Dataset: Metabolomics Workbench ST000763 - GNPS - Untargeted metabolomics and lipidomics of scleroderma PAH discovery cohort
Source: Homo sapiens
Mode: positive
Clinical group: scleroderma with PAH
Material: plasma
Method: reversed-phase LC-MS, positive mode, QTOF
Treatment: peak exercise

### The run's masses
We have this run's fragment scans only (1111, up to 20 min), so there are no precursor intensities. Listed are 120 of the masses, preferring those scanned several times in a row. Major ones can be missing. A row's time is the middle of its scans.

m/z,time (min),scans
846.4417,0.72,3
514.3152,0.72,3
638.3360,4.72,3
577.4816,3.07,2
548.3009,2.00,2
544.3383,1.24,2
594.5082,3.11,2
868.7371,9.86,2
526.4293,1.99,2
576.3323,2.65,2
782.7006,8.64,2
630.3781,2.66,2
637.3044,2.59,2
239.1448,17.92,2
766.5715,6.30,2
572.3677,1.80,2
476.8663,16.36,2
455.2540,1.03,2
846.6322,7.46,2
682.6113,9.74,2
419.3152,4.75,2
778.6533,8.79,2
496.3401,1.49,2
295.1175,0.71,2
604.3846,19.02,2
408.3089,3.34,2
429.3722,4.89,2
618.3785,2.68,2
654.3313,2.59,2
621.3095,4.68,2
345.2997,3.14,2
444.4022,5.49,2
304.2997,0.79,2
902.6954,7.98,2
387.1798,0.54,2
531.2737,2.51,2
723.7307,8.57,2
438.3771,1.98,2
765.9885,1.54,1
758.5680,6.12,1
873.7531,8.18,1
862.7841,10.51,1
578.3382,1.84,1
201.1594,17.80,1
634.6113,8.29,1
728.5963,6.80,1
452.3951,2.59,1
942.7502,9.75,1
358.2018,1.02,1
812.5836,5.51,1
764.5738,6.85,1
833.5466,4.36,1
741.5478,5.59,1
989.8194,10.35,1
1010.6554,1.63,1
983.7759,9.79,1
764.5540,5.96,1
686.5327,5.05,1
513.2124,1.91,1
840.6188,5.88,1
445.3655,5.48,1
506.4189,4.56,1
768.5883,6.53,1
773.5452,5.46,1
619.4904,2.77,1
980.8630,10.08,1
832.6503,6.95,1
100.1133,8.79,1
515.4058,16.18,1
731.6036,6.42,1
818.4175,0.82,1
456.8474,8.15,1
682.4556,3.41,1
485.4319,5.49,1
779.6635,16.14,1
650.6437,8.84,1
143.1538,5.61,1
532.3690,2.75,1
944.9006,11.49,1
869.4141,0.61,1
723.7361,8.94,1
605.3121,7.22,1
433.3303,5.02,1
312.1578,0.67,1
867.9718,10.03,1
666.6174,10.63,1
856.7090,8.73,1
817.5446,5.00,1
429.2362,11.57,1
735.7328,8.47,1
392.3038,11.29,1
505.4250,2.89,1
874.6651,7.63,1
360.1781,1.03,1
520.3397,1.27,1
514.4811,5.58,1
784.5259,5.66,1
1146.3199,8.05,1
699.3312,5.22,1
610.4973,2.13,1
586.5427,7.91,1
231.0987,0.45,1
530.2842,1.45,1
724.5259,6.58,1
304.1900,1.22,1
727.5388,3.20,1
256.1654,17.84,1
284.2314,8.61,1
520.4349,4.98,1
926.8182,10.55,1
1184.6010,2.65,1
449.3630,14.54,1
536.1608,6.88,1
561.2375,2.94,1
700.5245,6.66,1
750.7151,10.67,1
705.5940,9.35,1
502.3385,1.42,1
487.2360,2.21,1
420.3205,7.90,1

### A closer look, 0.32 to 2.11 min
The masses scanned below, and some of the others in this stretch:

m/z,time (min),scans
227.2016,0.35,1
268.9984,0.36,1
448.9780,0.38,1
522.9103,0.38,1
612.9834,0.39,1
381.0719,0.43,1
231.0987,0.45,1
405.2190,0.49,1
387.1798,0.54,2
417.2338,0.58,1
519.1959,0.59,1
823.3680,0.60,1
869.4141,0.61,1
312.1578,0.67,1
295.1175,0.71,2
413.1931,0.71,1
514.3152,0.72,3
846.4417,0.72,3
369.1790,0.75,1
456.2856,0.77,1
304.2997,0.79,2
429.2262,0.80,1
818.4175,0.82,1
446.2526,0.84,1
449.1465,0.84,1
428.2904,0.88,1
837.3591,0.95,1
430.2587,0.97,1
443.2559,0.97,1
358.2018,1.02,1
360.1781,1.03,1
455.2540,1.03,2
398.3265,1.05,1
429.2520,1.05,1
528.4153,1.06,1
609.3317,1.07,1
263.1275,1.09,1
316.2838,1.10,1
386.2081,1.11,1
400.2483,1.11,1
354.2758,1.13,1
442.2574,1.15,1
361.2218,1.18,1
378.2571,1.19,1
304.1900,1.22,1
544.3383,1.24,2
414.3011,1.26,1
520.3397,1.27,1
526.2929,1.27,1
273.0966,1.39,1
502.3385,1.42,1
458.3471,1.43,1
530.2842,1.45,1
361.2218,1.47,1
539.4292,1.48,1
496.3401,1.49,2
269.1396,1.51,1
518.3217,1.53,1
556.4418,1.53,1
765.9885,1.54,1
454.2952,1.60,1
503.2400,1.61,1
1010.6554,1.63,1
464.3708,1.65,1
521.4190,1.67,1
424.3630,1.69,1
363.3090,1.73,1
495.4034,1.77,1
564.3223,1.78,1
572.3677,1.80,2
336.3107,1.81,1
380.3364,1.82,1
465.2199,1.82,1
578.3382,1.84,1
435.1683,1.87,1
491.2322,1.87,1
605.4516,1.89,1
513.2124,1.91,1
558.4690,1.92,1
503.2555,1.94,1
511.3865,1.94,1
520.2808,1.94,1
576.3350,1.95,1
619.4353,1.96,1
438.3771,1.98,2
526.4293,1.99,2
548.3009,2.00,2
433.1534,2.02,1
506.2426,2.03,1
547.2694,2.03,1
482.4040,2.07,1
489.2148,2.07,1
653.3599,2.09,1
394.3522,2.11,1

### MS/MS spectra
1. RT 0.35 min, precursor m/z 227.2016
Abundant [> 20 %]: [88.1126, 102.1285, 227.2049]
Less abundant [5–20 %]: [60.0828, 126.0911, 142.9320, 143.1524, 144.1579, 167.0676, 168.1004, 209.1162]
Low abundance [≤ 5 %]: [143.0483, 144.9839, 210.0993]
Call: No annotation.

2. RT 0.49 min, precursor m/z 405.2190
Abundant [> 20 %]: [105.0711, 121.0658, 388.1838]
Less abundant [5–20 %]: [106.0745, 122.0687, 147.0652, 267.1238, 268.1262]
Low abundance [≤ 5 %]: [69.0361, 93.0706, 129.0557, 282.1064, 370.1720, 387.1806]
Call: Low-mass fragments fit 121.0658 C8H9O+, 105.0711 C8H9+.

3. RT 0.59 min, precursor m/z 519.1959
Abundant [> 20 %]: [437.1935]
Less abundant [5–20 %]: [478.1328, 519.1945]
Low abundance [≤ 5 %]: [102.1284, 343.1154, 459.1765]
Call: Candidate ion formulas, none certain: C25H31N2O10+, score 0.08.

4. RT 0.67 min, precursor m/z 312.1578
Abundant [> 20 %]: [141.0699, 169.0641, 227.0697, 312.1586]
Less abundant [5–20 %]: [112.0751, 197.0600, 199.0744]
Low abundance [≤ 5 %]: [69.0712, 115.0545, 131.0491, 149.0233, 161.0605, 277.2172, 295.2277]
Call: Ion formula C19H22NO3+; adduct and structure open.
Annotated peaks:
  112.0751 C6H10NO+
  115.0545 C9H7+
  131.0491 C9H7O+
  141.0699 C11H9+
  169.0641 C12H9O+
  197.0600 C13H9O2+
  199.0744 C13H11O2+
  227.0697 C14H11O3+ loss of C5H11N
  312.1586 precursor

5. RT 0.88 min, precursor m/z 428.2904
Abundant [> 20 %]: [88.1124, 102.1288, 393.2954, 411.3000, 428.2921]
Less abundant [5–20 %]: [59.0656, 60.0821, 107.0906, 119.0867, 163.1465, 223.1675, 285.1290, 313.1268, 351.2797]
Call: Best ion formula, uncertain: C25H38N3O3+.

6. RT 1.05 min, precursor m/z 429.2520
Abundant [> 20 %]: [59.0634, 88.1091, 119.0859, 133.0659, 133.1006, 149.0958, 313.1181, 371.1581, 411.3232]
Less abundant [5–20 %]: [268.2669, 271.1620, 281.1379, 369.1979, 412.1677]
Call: Low-mass fragments fit 119.0859 C9H11+.

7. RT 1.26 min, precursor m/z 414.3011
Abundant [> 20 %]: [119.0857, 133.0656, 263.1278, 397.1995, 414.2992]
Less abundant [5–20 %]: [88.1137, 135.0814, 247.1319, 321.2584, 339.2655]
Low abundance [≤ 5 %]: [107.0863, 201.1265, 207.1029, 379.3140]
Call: Best ion formula, uncertain: C26H40NO3+. Much of the strong signal is not assigned to this ion.

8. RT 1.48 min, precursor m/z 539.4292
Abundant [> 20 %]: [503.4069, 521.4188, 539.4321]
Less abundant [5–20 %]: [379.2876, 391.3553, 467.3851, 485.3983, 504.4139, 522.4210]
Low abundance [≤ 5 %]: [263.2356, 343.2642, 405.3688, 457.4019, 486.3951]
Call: Ion C32H59O6+, likely [M+H]+ of C32H58O6; structure open.
Annotated peaks:
  391.3553 C26H47O2+
  467.3851 C32H51O2+
  485.3983 C32H53O3+ loss of 3 H2O
  503.4069 C32H55O4+ loss of 2 H2O
  504.4139 C32H56O4+•
  521.4188 C32H57O5+ loss of H2O
  539.4321 precursor
Ranked candidates for C32H58O6 [M+H]+:
  13,20-dioxodotriacontanedioic acid, O=C(O)CCCCCCCCCCCC(=O)CCCCCCC(=O)CCCCCCCCCCCC(=O)O (0.11)
  something else (0.89)

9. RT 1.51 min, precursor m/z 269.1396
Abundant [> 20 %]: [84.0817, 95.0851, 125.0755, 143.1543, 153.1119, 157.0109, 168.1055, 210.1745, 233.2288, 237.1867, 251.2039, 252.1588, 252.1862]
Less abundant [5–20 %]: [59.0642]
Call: Low-mass fragments fit 143.1543 C8H19N2+, 95.0851 C7H11+, 84.0817 C5H10N+.

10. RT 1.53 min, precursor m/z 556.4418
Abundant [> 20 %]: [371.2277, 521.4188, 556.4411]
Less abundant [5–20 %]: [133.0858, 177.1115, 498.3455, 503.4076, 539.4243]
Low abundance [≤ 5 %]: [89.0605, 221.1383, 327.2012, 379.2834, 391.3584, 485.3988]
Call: Tentatively Octaethylene glycol monododecyl ether, CCCCCCCCCCCCOCCOCCOCCOCCOCCOCCOCCOCCO or a related isomer (C28H58O9, [M+NH4]+).
Annotated peaks:
  89.0605 C4H9O2+
  133.0858 C6H13O3+
  177.1115 C8H17O4+
  221.1383 C10H21O5+
  327.2012 C14H31O8+
  371.2277 C16H35O9+
  391.3584 C26H47O2+
  556.4411 precursor

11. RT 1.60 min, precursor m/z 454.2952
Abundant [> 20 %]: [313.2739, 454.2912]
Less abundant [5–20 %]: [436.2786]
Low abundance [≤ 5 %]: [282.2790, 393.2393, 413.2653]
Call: Level 3: C21H44NO7P | [M+H]+ | LPE 16:0 or isomer. The spectrum gives chain length, not branching or attachment site.
Annotated peaks:
  282.2790 C18H36NO+
  313.2739 C19H37O3+
  393.2393 C19H38O6P+ loss of C2H7NO
  454.2912 precursor

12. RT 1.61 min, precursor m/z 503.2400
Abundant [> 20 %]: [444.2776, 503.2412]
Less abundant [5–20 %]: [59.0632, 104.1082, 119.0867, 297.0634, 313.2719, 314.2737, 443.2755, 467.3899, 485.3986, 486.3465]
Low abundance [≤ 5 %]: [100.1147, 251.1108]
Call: Low-mass fragments fit 119.0867 C9H11+, 104.1082 C5H14NO+.

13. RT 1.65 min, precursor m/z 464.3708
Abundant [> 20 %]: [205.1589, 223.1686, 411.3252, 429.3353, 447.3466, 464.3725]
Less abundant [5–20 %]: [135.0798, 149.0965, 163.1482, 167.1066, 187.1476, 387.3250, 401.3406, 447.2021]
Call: Ion C28H50NO4+, likely [M+NH4]+ of C28H46O4; structure open.
Annotated peaks:
  135.0798 C9H11O+
  149.0965 C10H13O+
  163.1482 C12H19+
  167.1066 C10H15O2+
  187.1476 C14H19+
  205.1589 C14H21O+
  223.1686 C14H23O2+
  387.3250 C26H43O2+ loss of C2H7NO2
  401.3406 C27H45O2+ loss of CH5NO2
  411.3252 C28H43O2+ loss of 2 H2O + NH3
  429.3353 C28H45O3+ loss of H2O + NH3
  447.3466 C28H47O4+ loss of NH3
  464.3725 precursor

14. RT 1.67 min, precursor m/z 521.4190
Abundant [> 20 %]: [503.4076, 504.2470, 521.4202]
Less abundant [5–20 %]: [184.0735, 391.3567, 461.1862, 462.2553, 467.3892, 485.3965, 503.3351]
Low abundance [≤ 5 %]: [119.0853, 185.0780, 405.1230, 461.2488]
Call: Best ion formula, uncertain: C32H57O5+. A better scan would help confirm this.

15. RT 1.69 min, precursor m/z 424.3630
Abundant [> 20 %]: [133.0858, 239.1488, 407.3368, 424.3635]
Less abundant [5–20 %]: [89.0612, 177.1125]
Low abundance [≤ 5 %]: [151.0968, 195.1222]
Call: Likely Laureth-5, CCCCCCCCCCCCOCCOCCOCCOCCOCCO or a close isomer (C22H46O6, [M+NH4]+).
Annotated peaks:
  239.1488 C10H23O6+
  407.3368 C22H47O6+ loss of NH3
  424.3635 precursor

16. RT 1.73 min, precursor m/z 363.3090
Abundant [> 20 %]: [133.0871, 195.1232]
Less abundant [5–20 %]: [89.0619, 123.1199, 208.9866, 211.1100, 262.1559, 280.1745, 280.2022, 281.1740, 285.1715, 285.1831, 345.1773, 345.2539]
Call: Tentatively 3,6,9,12-Tetraoxatetracosan-1-ol, CCCCCCCCCCCCOCCOCCOCCOCCO or a related isomer (C20H42O5, [M+H]+). Likely class: Organooxygen compounds.
Annotated peaks:
  195.1232 C8H19O5+
Ranked candidates for C20H42O5 [M+H]+:
  3,6,9,12-Tetraoxatetracosan-1-ol, CCCCCCCCCCCCOCCOCCOCCOCCO (0.41)
  2-[2-[2-[2-(3-methylundecoxy)ethoxy]ethoxy]ethoxy]ethanol, CCCCCCCCC(C)CCOCCOCCOCCOCCO (0.05)
  2-[2-[2-[2-(2-methylundecoxy)ethoxy]ethoxy]ethoxy]ethanol, CCCCCCCCCC(C)COCCOCCOCCOCCO (0.04)
  2-[2-[2-[2-(2-ethyldecoxy)ethoxy]ethoxy]ethoxy]ethanol, CCCCCCCCC(CC)COCCOCCOCCOCCO (0.03)
  2-[2-[2-[2-(3-ethyldecoxy)ethoxy]ethoxy]ethoxy]ethanol, CCCCCCCC(CC)CCOCCOCCOCCOCCO (0.03)
  something else (0.44)

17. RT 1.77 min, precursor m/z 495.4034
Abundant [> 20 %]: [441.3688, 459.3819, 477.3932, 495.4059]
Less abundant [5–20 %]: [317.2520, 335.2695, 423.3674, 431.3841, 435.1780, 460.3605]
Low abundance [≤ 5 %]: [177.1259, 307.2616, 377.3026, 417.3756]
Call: Best ion formula, uncertain: C30H55O5+. A better scan would help confirm this.
Annotated peaks:
  307.2616 C20H35O2+
  377.3026 C24H41O3+
  417.3756 C28H49O2+ loss of C2H6O3
  459.3819 C30H51O3+ loss of 2 H2O
  477.3932 C30H53O4+ loss of H2O
  495.4059 precursor

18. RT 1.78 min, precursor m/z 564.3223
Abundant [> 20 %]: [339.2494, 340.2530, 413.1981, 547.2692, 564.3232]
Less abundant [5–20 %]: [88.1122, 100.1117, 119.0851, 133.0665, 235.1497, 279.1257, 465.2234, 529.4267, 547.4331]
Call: Low-mass fragments fit 119.0851 C9H11+, 100.1117 C6H14N+, 88.1122 C5H14N+.

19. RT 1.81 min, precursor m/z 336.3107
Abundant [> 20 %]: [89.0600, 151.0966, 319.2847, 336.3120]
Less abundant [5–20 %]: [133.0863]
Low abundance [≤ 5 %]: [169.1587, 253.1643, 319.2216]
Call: Likely Triethylene Glycol Monododecyl Ether, CCCCCCCCCCCCOCCOCCOCCO or a close isomer (C18H38O4, [M+NH4]+).
Annotated peaks:
  151.0966 C6H15O4+
  319.2847 C18H39O4+ loss of NH3
  336.3120 precursor

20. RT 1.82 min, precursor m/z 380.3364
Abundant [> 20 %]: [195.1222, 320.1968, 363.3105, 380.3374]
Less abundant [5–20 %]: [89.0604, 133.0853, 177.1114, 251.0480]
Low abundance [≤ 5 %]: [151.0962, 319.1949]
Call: Likely 3,6,9,12-Tetraoxatetracosan-1-ol, CCCCCCCCCCCCOCCOCCOCCOCCO or a close isomer (C20H42O5, [M+NH4]+).
Annotated peaks:
  195.1222 C8H19O5+
  363.3105 C20H43O5+ loss of NH3
  380.3374 precursor

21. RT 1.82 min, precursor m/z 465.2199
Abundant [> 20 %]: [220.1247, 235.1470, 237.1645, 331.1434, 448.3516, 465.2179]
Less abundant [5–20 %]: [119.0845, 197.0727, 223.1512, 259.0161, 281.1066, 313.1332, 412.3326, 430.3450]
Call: Candidate ion formulas, none certain: C27H33N2O3S+, score 0.25.

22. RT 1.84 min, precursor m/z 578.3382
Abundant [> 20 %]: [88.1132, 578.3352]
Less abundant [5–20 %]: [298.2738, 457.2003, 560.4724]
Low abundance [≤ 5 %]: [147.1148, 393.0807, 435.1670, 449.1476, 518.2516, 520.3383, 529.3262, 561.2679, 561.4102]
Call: Low-mass fragments fit 88.1132 C5H14N+.

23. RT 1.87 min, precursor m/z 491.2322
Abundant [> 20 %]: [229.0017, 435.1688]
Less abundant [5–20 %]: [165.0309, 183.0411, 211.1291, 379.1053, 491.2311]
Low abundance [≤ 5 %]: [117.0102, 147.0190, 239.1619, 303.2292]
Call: Best ion formula, uncertain: C23H41O7P2+.
Annotated peaks:
  165.0309 C5H10O4P+
  229.0017 C5H11O6P2+
  379.1053 C15H25O7P2+
  435.1688 C19H33O7P2+ loss of C4H8
  491.2311 precursor

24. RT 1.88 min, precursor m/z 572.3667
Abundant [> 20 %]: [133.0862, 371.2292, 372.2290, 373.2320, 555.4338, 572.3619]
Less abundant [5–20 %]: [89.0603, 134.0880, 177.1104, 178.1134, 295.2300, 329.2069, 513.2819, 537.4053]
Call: Best ion formula, uncertain: C30H55NO7P+. A better scan would help confirm this.

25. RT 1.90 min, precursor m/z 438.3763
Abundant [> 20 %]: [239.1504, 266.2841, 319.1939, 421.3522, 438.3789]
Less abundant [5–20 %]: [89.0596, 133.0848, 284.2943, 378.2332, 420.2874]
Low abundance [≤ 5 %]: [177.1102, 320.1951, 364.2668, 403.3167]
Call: Ion C23H52NO6+, likely [M+NH4]+ of C23H48O6; structure open. A better scan would help confirm this.
Annotated peaks:
  239.1504 C10H23O6+
  421.3522 C23H49O6+ loss of NH3
  438.3789 precursor
Ranked candidates for C23H48O6 [M+NH4]+:
  2-[2-[2-[2-(2-tridecoxyethoxy)ethoxy]ethoxy]ethoxy]ethanol, CCCCCCCCCCCCCOCCOCCOCCOCCOCCO (0.25)
  something else (0.75)

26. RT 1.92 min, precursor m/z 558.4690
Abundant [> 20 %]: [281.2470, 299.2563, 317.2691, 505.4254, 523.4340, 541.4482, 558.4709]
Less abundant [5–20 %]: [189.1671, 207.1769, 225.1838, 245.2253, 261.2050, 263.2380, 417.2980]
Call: Best ion formula, uncertain: C32H64NO6+.
Annotated peaks:
  225.1838 C14H25O2+
  245.2253 C18H29+
  261.2050 C14H29O4+
  263.2380 C18H31O+
  281.2470 C18H33O2+
  299.2563 C18H35O3+
  317.2691 C18H37O4+
  505.4254 C32H57O4+ loss of 2 H2O + NH3
  523.4340 C32H59O5+ loss of H2O + NH3
  541.4482 C32H61O6+ loss of NH3
  558.4709 precursor

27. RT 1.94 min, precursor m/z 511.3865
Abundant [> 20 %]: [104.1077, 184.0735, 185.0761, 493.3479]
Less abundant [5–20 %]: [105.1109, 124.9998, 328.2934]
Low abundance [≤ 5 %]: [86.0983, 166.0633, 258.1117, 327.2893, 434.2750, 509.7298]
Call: Ion C25H56N2O6P+, likely [M+NH4]+ of C25H52NO6P; structure open.
Annotated peaks:
  104.1077 C5H14NO+
  124.9998 C2H6O4P+
  184.0735 C5H15NO4P+

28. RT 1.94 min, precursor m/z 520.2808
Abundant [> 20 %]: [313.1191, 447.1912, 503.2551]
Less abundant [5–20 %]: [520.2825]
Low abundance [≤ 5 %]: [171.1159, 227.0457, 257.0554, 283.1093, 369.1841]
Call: Losses from the precursor: NH3 to 503.2551. Candidate ion formulas, none certain: C30H38N3O5+, score 0.52; C25H43N3NaO5S+, score 0.14. Under C30H38N3O5+: assigned product ions: 503.2551 C30H35N2O5+, 447.1912 C26H27N2O5+, 313.1191 C17H17N2O4+.

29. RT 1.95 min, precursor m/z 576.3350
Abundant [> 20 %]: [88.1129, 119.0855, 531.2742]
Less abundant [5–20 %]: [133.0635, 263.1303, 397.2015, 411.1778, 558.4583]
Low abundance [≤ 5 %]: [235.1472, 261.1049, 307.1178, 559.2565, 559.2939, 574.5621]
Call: Low-mass fragments fit 119.0855 C9H11+, 88.1129 C5H14N+.

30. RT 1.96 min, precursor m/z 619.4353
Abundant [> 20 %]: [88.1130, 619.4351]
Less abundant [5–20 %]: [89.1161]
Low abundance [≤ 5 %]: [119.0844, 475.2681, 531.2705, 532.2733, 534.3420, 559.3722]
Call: Best ion formula, uncertain: C31H64NaO10+. This ion alone may not settle the call.

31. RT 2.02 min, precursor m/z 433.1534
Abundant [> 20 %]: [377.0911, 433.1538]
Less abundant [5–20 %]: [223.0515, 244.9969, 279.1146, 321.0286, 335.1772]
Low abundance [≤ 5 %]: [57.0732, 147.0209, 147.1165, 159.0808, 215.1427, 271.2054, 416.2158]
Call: Losses from the precursor: C4H8 to 377.0911, H3PO4 to 335.1772. Low-mass fragments fit 147.1165 C11H15+.

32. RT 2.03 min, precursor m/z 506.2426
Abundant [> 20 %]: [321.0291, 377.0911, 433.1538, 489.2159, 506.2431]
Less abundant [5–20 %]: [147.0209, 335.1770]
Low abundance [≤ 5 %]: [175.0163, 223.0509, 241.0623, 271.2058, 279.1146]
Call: Ion C23H42NO7P2+, likely [M+NH4]+ of C23H38O7P2; structure open.
Annotated peaks:
  147.0209 C5H8O3P+
  321.0291 C11H15O7P2+
  377.0911 C15H23O7P2+
  433.1538 C19H31O7P2+ loss of C4H11N
  489.2159 C23H39O7P2+ loss of NH3
  506.2431 precursor
Ranked candidates for C23H38O7P2 [M+NH4]+:
  CC(C)(C)c1cc(C(C)(C)C)c(OP2OCC3(CO2)COP(=O)(O)OC3)c(C(C)(C)C)c1 (in silico) (0.18)
  something else (0.82)

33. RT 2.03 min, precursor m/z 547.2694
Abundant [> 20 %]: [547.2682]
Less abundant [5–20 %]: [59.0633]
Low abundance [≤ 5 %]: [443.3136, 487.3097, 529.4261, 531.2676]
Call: Best ion formula, uncertain: C25H45N2O7P2+. This ion alone may not settle the call.

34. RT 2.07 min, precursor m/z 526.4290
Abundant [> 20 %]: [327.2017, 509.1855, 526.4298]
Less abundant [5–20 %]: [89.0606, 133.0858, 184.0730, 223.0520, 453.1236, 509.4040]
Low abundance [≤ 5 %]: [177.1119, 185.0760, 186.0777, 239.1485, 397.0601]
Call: Ion C27H60NO8+, likely [M+NH4]+ of C27H56O8; structure open.

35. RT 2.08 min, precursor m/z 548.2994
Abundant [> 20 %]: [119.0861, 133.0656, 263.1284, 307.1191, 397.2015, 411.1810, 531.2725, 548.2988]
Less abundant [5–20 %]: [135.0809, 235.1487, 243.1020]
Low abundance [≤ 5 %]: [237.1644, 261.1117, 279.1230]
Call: Ion C33H42NO6+, likely [M+NH4]+ of C33H38O6; structure open.
Annotated peaks:
  119.0861 C9H11+
  133.0656 C9H9O+
  135.0809 C9H11O+
  235.1487 C18H19+
  237.1644 C18H21+
  243.1020 C15H15O3+
  261.1117 C15H17O4+
  263.1284 C15H19O4+
  307.1191 C16H19O6+
  397.2015 C24H29O5+
  411.1810 C24H27O6+
  531.2725 C33H39O6+ loss of NH3
  548.2988 precursor

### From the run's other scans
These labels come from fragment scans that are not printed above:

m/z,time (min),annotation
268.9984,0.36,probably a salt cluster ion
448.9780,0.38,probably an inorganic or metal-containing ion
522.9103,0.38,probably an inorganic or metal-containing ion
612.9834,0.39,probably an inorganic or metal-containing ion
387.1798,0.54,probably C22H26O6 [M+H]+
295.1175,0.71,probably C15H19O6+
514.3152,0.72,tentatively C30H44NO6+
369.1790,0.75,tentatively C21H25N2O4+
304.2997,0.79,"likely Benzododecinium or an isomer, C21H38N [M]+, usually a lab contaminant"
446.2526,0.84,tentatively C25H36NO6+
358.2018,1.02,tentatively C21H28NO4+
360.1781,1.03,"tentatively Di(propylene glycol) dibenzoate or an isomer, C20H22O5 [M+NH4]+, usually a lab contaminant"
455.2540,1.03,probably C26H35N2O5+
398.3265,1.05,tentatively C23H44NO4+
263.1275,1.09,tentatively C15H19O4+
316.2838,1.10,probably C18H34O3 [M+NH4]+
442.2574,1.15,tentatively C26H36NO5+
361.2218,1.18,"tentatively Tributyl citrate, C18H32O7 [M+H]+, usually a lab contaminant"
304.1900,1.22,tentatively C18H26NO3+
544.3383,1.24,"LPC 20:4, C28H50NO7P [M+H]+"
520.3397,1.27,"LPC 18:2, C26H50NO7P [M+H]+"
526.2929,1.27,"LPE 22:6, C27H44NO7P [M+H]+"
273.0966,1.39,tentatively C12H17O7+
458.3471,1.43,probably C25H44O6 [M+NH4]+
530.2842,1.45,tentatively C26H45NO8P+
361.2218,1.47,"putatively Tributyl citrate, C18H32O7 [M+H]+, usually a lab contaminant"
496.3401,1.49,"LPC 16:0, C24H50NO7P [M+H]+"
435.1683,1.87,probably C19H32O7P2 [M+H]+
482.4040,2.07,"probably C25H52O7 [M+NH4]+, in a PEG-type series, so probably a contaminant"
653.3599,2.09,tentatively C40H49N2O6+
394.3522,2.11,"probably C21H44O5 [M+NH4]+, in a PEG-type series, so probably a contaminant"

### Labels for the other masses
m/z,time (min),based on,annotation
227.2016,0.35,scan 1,unassigned
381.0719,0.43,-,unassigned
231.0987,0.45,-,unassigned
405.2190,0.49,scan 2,unassigned
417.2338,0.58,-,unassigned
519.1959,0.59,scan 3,unassigned
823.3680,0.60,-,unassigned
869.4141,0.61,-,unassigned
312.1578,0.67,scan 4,C19H22NO3+
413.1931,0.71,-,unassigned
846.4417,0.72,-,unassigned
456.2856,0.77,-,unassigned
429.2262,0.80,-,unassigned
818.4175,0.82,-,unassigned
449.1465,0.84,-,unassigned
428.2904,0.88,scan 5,tentatively C25H38N3O3+
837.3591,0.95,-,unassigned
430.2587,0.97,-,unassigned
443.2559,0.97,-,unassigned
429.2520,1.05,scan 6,unassigned
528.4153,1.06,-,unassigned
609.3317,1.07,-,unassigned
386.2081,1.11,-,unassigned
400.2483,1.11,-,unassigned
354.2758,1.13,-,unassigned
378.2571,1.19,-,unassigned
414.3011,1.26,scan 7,tentatively C26H40NO3+ (the spectrum may be mixed)
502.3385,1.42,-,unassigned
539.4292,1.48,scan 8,probably C32H58O6 [M+H]+
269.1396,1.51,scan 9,unassigned
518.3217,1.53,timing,probably [M+Na]+ of the molecule that gives 496.3401 (LPC 16:0)
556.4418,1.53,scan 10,"tentatively Octaethylene glycol monododecyl ether or an isomer, C28H58O9 [M+NH4]+, usually a lab contaminant"
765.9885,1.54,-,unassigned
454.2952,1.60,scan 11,"tentatively LPE 16:0 or an isomer, C21H44NO7P [M+H]+"
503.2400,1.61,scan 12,unassigned
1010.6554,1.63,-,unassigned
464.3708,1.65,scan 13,probably C28H46O4 [M+NH4]+
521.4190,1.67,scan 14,tentatively C32H57O5+
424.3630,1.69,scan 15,"likely Laureth-5 or an isomer, C22H46O6 [M+NH4]+, usually a lab contaminant"
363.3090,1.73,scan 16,"tentatively 3,6,9,12-Tetraoxatetracosan-1-ol or an isomer, C20H42O5 [M+H]+, usually a lab contaminant"
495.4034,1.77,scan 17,tentatively C30H55O5+
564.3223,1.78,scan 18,unassigned
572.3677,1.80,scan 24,tentatively C30H55NO7P+
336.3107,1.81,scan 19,"likely Triethylene Glycol Monododecyl Ether or an isomer, C18H38O4 [M+NH4]+, usually a lab contaminant"
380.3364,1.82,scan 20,"likely 3,6,9,12-Tetraoxatetracosan-1-ol or an isomer, C20H42O5 [M+NH4]+, usually a lab contaminant"
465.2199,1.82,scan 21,unassigned
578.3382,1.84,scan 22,unassigned
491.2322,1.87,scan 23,tentatively C23H41O7P2+
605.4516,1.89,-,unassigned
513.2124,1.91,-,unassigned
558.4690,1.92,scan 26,tentatively C32H64NO6+
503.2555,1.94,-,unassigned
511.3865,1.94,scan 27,probably C25H52NO6P [M+NH4]+
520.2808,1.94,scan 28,unassigned
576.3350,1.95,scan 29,unassigned
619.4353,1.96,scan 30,tentatively C31H64NaO10+
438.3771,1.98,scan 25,"probably C23H48O6 [M+NH4]+, in a PEG-type series, so probably a contaminant"
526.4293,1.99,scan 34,"probably C27H56O8 [M+NH4]+, in a PEG-type series, so probably a contaminant"
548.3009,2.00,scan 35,probably C33H38O6 [M+NH4]+
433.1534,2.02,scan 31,unassigned
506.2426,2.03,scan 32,probably C23H38O7P2 [M+NH4]+
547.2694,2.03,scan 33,tentatively C25H45N2O7P2+
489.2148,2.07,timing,probably [M+H]+ of the molecule that gives 506.2426 (C23H38O7P2)

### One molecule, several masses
- At 1.49 min, 2 masses probably come from one molecule, LPC 16:0 (C24H50NO7P): 496.3401 [M+H]+ and 518.3217 [M+Na]+.
- At 2.03 min, 2 masses probably come from one molecule, C23H38O7P2: 506.2426 [M+NH4]+ and 489.2148 [M+H]+.